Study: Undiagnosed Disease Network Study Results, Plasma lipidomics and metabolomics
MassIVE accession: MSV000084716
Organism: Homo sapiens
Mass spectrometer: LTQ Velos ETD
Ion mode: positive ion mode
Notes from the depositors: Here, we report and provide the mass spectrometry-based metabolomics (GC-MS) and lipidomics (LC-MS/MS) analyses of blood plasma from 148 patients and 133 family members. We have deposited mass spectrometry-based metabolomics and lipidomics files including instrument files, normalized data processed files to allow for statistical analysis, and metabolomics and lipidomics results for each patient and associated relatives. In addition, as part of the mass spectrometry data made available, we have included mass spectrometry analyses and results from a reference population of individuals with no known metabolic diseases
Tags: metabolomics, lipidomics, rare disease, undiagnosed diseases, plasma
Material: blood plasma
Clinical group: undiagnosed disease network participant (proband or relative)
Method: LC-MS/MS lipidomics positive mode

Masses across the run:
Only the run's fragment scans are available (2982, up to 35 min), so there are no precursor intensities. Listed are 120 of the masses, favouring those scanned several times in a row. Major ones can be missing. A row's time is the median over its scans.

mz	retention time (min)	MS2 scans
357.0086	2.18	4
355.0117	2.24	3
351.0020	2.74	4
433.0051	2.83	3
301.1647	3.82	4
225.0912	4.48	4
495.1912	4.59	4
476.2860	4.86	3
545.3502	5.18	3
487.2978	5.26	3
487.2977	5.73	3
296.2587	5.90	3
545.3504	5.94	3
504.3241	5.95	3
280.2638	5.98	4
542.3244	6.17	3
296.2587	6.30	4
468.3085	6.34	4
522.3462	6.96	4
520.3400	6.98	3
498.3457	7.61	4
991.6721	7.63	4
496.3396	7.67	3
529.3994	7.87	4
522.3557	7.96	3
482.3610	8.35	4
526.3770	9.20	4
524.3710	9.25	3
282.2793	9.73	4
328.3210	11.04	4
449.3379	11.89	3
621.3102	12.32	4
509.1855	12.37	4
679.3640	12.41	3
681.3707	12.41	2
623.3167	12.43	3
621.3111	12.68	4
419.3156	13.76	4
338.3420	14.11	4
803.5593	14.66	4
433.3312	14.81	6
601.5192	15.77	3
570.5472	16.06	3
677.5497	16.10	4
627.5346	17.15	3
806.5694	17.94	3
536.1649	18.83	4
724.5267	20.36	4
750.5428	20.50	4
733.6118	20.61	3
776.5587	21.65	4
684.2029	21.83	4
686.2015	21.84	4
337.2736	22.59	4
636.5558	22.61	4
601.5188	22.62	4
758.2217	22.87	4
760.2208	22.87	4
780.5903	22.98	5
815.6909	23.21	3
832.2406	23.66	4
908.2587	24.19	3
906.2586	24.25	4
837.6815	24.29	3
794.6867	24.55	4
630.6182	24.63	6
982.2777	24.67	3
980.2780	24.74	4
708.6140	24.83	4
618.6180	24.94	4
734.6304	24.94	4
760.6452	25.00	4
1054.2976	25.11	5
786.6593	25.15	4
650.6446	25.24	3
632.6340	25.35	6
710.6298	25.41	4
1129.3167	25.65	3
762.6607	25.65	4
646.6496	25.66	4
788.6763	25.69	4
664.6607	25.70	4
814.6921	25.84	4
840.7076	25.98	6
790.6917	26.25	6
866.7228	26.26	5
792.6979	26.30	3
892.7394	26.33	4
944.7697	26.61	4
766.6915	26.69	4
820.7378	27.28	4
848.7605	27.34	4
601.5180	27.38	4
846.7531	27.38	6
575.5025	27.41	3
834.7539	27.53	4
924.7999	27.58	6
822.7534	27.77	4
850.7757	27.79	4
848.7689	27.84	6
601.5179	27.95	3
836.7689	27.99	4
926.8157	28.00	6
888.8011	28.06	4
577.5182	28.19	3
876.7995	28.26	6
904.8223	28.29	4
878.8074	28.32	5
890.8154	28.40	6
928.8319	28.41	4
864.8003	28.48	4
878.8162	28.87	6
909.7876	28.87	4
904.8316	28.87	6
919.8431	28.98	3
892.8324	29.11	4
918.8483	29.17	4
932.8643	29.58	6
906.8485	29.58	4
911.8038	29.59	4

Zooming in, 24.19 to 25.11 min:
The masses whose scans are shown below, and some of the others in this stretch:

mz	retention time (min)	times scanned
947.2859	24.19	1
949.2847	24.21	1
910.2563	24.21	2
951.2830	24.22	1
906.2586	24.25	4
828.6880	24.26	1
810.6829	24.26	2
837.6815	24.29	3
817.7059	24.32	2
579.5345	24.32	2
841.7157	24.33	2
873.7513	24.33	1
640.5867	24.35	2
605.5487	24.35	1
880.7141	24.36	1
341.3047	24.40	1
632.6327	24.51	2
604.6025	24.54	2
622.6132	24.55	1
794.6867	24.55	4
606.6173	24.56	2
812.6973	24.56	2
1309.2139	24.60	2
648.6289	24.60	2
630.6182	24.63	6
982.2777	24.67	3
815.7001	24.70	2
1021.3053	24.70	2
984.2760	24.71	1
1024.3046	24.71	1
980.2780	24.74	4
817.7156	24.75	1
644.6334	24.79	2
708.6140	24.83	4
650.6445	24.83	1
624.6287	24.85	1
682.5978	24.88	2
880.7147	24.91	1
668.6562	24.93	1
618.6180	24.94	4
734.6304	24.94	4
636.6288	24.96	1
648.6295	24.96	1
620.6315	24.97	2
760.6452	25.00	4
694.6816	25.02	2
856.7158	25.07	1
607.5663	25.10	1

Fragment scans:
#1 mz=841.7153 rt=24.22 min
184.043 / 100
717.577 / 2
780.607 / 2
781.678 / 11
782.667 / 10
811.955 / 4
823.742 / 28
Likely the lipid SM 44:2;O2 (C49H97N2O6P, [M+H]+). A better scan would help confirm this. (p = 0.76)

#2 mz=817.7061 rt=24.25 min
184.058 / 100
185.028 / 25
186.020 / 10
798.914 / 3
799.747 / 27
Tentative composition C47H96N2O6P+. The selected precursor is its M+2 isotope peak.

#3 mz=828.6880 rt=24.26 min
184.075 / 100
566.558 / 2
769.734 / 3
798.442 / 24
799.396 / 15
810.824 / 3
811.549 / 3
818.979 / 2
C48H95NO7P+; most likely C48H94NO7P as [M+H]+. No structure assigned. A better scan would help confirm this. (p = 0.71).
Peak assignments: 184.075 C12H10NO+

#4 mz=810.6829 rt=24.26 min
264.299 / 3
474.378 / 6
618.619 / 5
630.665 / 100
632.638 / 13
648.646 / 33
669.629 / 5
Tentatively the lipid HexCer 42:2;O2 (C48H91NO8, [M+H]+). A better scan would help confirm this. (p = 0.65).
Peak assignments: 474.378 C26H52NO6+; 618.619 C41H80NO2+ (C7H12O6 lost); 648.646 C46H82N+

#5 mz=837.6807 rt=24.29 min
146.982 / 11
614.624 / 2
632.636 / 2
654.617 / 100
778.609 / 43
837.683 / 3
Likely the lipid SM 42:1;O2 (C47H95N2O6P, [M+Na]+). (p = 0.83).
Peak assignments: 146.982 C2H5NaO4P+; 778.609 C44H86NNaO6P+ (C3H9N lost); 837.683 C47H95N2NaO6P+ (precursor)

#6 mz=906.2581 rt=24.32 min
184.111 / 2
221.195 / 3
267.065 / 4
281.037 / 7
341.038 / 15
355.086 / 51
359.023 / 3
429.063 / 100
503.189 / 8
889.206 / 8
Likely siloxane background ion. A better scan would help confirm this. (p = 0.93)

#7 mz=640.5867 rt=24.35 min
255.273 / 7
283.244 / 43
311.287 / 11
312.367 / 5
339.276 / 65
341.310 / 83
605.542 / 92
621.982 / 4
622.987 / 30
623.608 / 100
Composition C39H78NO5+; not identified further.

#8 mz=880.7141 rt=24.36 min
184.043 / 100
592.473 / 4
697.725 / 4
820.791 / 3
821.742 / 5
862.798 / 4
Tentative composition C52H99NO7P+. (p = 0.56)

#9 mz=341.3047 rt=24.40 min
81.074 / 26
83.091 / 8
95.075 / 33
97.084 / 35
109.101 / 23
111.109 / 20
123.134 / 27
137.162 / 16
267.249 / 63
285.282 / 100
Tentative composition C21H41O3+. A better scan would help confirm this.

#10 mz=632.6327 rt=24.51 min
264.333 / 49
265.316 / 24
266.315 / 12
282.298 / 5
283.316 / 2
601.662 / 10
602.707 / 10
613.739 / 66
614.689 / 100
Likely inorganic or metal-containing ion. A better scan would help confirm this. (p = 0.78)

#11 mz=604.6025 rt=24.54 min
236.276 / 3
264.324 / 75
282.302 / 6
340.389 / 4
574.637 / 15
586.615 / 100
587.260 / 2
Composition C40H78NO2+; not identified further. A better scan would help confirm this. Some main peaks are unassigned, so the spectrum may be mixed.

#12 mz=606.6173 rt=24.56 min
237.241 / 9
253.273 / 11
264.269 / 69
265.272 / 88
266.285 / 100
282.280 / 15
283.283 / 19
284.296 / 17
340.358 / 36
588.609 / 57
C40H80NO2+; most likely C40H79NO2 as [M+H]+. No structure assigned. (p = 0.74).
Peak assignments: 264.269 C18H34N+; 266.285 C18H36N+; 282.280 C18H36NO+; 284.296 C18H38NO+; 340.358 C22H46NO+; 588.609 C40H78NO+ (H2O lost)
Possible structures for C40H79NO2 [M+H]+ (probability): N-[(E,2S,3R)-3-hydroxyoctadec-4-en-2-yl]docosanamide, CCCCCCCCCCCCCC=CC(O)C(C)NC(=O)CCCCCCCCCCCCCCCCCCCCC: 0.41; something else: 0.59

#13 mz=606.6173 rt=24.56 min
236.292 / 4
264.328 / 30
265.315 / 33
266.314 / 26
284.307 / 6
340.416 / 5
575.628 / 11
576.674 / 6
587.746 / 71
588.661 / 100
Tentative composition C40H80NO2+. A better scan would help confirm this. Some main peaks are unassigned, so the spectrum may be mixed.

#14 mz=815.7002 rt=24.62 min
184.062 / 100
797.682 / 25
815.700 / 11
Composition C47H96N2O6P+; not identified further. A better scan would help confirm this.

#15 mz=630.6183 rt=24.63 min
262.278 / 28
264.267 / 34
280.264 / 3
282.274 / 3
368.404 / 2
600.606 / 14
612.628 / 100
Tentative composition C42H80NO2+. A better scan would help confirm this. Some main peaks are unassigned, so the spectrum may be mixed.

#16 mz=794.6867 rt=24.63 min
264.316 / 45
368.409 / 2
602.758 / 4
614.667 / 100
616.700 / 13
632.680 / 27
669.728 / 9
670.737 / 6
Composition C48H92NO7+; not identified further. A better scan would help confirm this.

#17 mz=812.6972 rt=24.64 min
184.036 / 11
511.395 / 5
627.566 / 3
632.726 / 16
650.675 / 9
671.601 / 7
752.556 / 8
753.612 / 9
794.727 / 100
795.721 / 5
Tentative composition C48H94NO8+. A better scan would help confirm this. Some main peaks are unassigned, so the spectrum may be mixed.

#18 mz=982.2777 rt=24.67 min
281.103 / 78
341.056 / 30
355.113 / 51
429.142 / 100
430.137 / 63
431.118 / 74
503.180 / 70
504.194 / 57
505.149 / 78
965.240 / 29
Tentative composition C43H52NO25+. A better scan would help confirm this. (p = 0.73).
Peak assignments: 281.103 C14H17O6+; 355.113 C27H15O+; 429.142 C22H23NO8+•; 430.137 C33H18O+•; 431.118 C18H23O12+; 503.180 C40H23+; 505.149 C28H25O9+

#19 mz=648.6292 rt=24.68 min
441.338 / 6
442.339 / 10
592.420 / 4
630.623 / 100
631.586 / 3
Tentative composition C42H82NO3+.

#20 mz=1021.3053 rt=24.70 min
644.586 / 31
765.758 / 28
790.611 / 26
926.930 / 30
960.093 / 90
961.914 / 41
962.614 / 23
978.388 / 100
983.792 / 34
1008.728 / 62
Tentative composition C47H54N2NaO22+. Another ion of the same compound would help confirm this. Some main peaks are unassigned, so the spectrum may be mixed.

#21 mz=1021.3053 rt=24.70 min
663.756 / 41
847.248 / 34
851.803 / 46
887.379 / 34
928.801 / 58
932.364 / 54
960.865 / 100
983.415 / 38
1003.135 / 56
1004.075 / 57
Tentative composition C47H54N2NaO22+. Another ion of the same compound would help confirm this.

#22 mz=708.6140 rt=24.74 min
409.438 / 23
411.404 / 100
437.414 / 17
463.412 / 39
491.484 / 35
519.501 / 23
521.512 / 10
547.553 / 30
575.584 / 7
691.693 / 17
Composition C43H82NO6+; not identified further. A better scan would help confirm this.

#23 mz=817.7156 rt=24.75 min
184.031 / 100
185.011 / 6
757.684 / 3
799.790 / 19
Tentative composition C47H98N2O6P+. Another ion of the same compound would help confirm this.

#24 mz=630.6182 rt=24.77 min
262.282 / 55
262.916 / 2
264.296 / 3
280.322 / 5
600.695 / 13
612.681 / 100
Composition C42H80NO2+; not identified further. A better scan would help confirm this. Some main peaks are unassigned, so the spectrum may be mixed.

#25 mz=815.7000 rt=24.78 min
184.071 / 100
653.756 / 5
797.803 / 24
Tentative composition C47H96N2O6P+. Some main peaks are unassigned, so the spectrum may be mixed.

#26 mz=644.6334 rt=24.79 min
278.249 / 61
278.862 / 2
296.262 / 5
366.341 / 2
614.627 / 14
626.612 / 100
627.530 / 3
Composition C43H82NO2+; not identified further. A better scan would help confirm this. Some main peaks are unassigned, so the spectrum may be mixed.

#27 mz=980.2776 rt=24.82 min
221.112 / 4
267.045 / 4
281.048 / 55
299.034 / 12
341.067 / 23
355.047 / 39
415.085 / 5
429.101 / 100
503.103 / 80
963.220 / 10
C45H51NNaO22+; most likely C45H51NO22 as [M+Na]+. No structure assigned. A better scan would help confirm this. (p = 0.93).
Peak assignments: 281.048 C7H14NaO10+; 341.067 C18H13O7+; 355.047 C9H16NaO13+; 415.085 C15H20NaO12+

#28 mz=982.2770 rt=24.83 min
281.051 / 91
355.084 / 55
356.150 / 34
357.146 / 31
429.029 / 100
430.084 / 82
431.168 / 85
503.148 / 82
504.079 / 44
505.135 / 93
Tentative composition C43H52NO25+. A better scan would help confirm this. (p = 0.69).
Peak assignments: 281.051 C9H13O10+; 355.084 C22H13NO4+•; 356.150 C20H22NO5+; 429.029 C16H13O14+; 430.084 C13H20NO15+; 431.168 C33H21N+•; 503.148 C32H23O6+; 505.135 C24H25O12+

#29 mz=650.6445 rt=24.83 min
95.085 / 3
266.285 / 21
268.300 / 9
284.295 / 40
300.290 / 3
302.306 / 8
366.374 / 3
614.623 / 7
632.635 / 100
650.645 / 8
Tentatively the lipid Cer 42:1;O2 (C42H83NO3, [M+H]+). (p = 0.67).
Peak assignments: 266.285 C18H36N+; 268.300 C18H38N+; 284.295 C18H38NO+; 302.306 C18H40NO2+; 614.623 C42H80NO+ (2 H2O lost); 632.635 C42H82NO2+ (H2O lost); 650.645 C42H84NO3+ (precursor)

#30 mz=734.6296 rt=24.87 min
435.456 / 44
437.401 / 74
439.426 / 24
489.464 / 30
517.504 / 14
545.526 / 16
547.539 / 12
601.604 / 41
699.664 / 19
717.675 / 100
Composition C45H84NO6+; not identified further. A better scan would help confirm this.

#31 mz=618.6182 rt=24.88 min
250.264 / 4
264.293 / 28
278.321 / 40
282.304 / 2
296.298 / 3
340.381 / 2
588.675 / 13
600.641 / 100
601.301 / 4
Tentative composition C41H80NO2+. A better scan would help confirm this. Some main peaks are unassigned, so the spectrum may be mixed.

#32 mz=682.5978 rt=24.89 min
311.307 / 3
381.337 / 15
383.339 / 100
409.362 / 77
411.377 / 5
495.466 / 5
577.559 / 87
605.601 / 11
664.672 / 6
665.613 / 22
Composition C41H80NO6+; not identified further. A better scan would help confirm this.

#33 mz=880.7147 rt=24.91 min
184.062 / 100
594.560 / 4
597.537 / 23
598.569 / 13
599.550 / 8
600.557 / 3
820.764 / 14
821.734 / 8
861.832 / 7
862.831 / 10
Tentative composition C52H99NO7P+. A better scan would help confirm this.

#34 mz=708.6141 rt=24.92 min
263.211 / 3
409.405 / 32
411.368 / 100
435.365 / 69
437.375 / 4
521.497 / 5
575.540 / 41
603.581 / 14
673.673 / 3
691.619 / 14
Composition C43H82NO6+; not identified further. A better scan would help confirm this.

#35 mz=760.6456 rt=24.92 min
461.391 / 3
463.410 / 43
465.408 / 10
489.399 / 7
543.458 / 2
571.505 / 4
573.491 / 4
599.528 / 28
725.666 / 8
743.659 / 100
Composition C47H86NO6+; not identified further. A better scan would help confirm this. Some main peaks are unassigned, so the spectrum may be mixed.

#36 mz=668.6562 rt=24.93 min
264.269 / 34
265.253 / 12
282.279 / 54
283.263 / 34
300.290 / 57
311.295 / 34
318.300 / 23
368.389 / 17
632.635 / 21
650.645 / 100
Likely the lipid Cer 42:0;O3 (C42H85NO4, [M+H]+). (p = 0.71).
Peak assignments: 264.269 C18H34N+; 265.253 C18H33O+; 282.279 C18H36NO+; 283.263 C18H35O2+; 300.290 C18H38NO2+; 311.295 C20H39O2+; 318.300 C18H40NO3+; 368.389 C24H50NO+; 632.635 C42H82NO2+ (2 H2O lost); 650.645 C42H84NO3+ (H2O lost)

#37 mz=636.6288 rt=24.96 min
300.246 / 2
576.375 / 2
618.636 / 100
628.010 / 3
Tentative composition C41H82NO3+. Some main peaks are unassigned, so the spectrum may be mixed.

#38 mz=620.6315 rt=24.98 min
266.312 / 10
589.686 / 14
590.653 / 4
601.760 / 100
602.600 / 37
Likely inorganic or metal-containing ion. (p = 0.65)

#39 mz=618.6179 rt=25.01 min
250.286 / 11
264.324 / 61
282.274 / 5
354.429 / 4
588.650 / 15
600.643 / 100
Likely inorganic or metal-containing ion. A better scan would help confirm this. (p = 0.78)

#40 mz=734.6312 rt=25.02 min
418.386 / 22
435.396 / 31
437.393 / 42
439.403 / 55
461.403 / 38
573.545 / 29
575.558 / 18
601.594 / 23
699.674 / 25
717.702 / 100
Composition C45H84NO6+; not identified further. A better scan would help confirm this.

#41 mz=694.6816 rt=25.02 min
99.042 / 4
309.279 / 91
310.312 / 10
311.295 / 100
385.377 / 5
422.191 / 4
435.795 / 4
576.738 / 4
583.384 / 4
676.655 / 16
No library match. Formula candidates: C43H88N3O3+, score 0.52. Top candidate: [M+H]+ of C43H87N3O3. If C43H88N3O3+: fragment formulas: 385.377 C23H49N2O2+, 311.295 C20H39O2+, 310.312 C20H40NO+, 309.279 C20H37O2+.

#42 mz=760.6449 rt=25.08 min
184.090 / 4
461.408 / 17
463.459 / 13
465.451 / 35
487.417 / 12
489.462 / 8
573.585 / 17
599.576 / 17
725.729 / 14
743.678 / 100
Tentative composition C47H86NO6+. A better scan would help confirm this. Some main peaks are unassigned, so the spectrum may be mixed.

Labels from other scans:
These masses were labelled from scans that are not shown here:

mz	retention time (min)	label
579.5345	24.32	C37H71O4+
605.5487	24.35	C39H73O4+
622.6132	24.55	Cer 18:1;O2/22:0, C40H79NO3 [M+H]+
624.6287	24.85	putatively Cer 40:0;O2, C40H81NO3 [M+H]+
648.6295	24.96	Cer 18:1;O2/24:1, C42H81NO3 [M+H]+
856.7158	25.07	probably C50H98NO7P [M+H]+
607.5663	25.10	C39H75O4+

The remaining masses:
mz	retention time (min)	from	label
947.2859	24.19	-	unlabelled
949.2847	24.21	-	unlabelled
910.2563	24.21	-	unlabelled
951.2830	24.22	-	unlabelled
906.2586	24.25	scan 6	probably a siloxane background ion
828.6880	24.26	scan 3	probably C48H94NO7P [M+H]+
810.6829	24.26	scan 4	tentatively HexCer 42:2;O2, C48H91NO8 [M+H]+
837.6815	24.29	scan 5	likely SM 42:1;O2, C47H95N2O6P [M+Na]+
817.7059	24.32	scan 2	perhaps an isotope peak of C47H96N2O6P+
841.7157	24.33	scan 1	likely SM 44:2;O2, C49H97N2O6P [M+H]+
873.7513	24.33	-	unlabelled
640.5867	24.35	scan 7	probably C39H78NO5+
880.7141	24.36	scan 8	tentatively C52H99NO7P+
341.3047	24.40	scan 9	tentatively C21H41O3+
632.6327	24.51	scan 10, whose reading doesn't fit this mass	unlabelled
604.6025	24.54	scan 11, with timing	probably [M+H-H2O]+ of the molecule that gives 622.6132 (Cer 18:1;O2/22:0)
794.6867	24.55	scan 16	probably C48H92NO7+
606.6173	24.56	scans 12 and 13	probably C40H79NO2 [M+H]+
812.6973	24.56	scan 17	tentatively C48H94NO8+ (the spectrum may be mixed)
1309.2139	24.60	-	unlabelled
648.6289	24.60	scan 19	tentatively C42H82NO3+
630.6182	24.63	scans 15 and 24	tentatively C42H80NO2+ (the spectrum may be mixed)
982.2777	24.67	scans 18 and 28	tentatively C43H52NO25+
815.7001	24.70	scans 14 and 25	probably C47H96N2O6P+
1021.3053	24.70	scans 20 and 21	tentatively C47H54N2NaO22+ (the spectrum may be mixed)
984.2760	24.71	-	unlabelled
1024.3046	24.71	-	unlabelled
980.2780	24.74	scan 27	probably C45H51NO22 [M+Na]+
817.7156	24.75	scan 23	tentatively C47H98N2O6P+
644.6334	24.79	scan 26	probably C43H82NO2+ (the spectrum may be mixed)
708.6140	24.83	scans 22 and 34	probably C43H82NO6+
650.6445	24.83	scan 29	tentatively Cer 42:1;O2, C42H83NO3 [M+H]+
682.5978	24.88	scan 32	probably C41H80NO6+
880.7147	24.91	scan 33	tentatively C52H99NO7P+
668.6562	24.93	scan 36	likely Cer 42:0;O3, C42H85NO4 [M+H]+
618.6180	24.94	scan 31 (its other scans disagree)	tentatively C41H80NO2+ (the spectrum may be mixed)
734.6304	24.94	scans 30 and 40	probably C45H84NO6+
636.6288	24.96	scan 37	tentatively C41H82NO3+ (the spectrum may be mixed)
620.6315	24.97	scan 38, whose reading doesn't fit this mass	unlabelled
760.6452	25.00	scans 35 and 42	probably C47H86NO6+ (the spectrum may be mixed)
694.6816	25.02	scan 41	unlabelled

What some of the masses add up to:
- At 24.55 min, 2 masses probably come from one molecule, Cer 18:1;O2/22:0 (C40H79NO3): 622.6132 [M+H]+ and 604.6025 [M+H-H2O]+.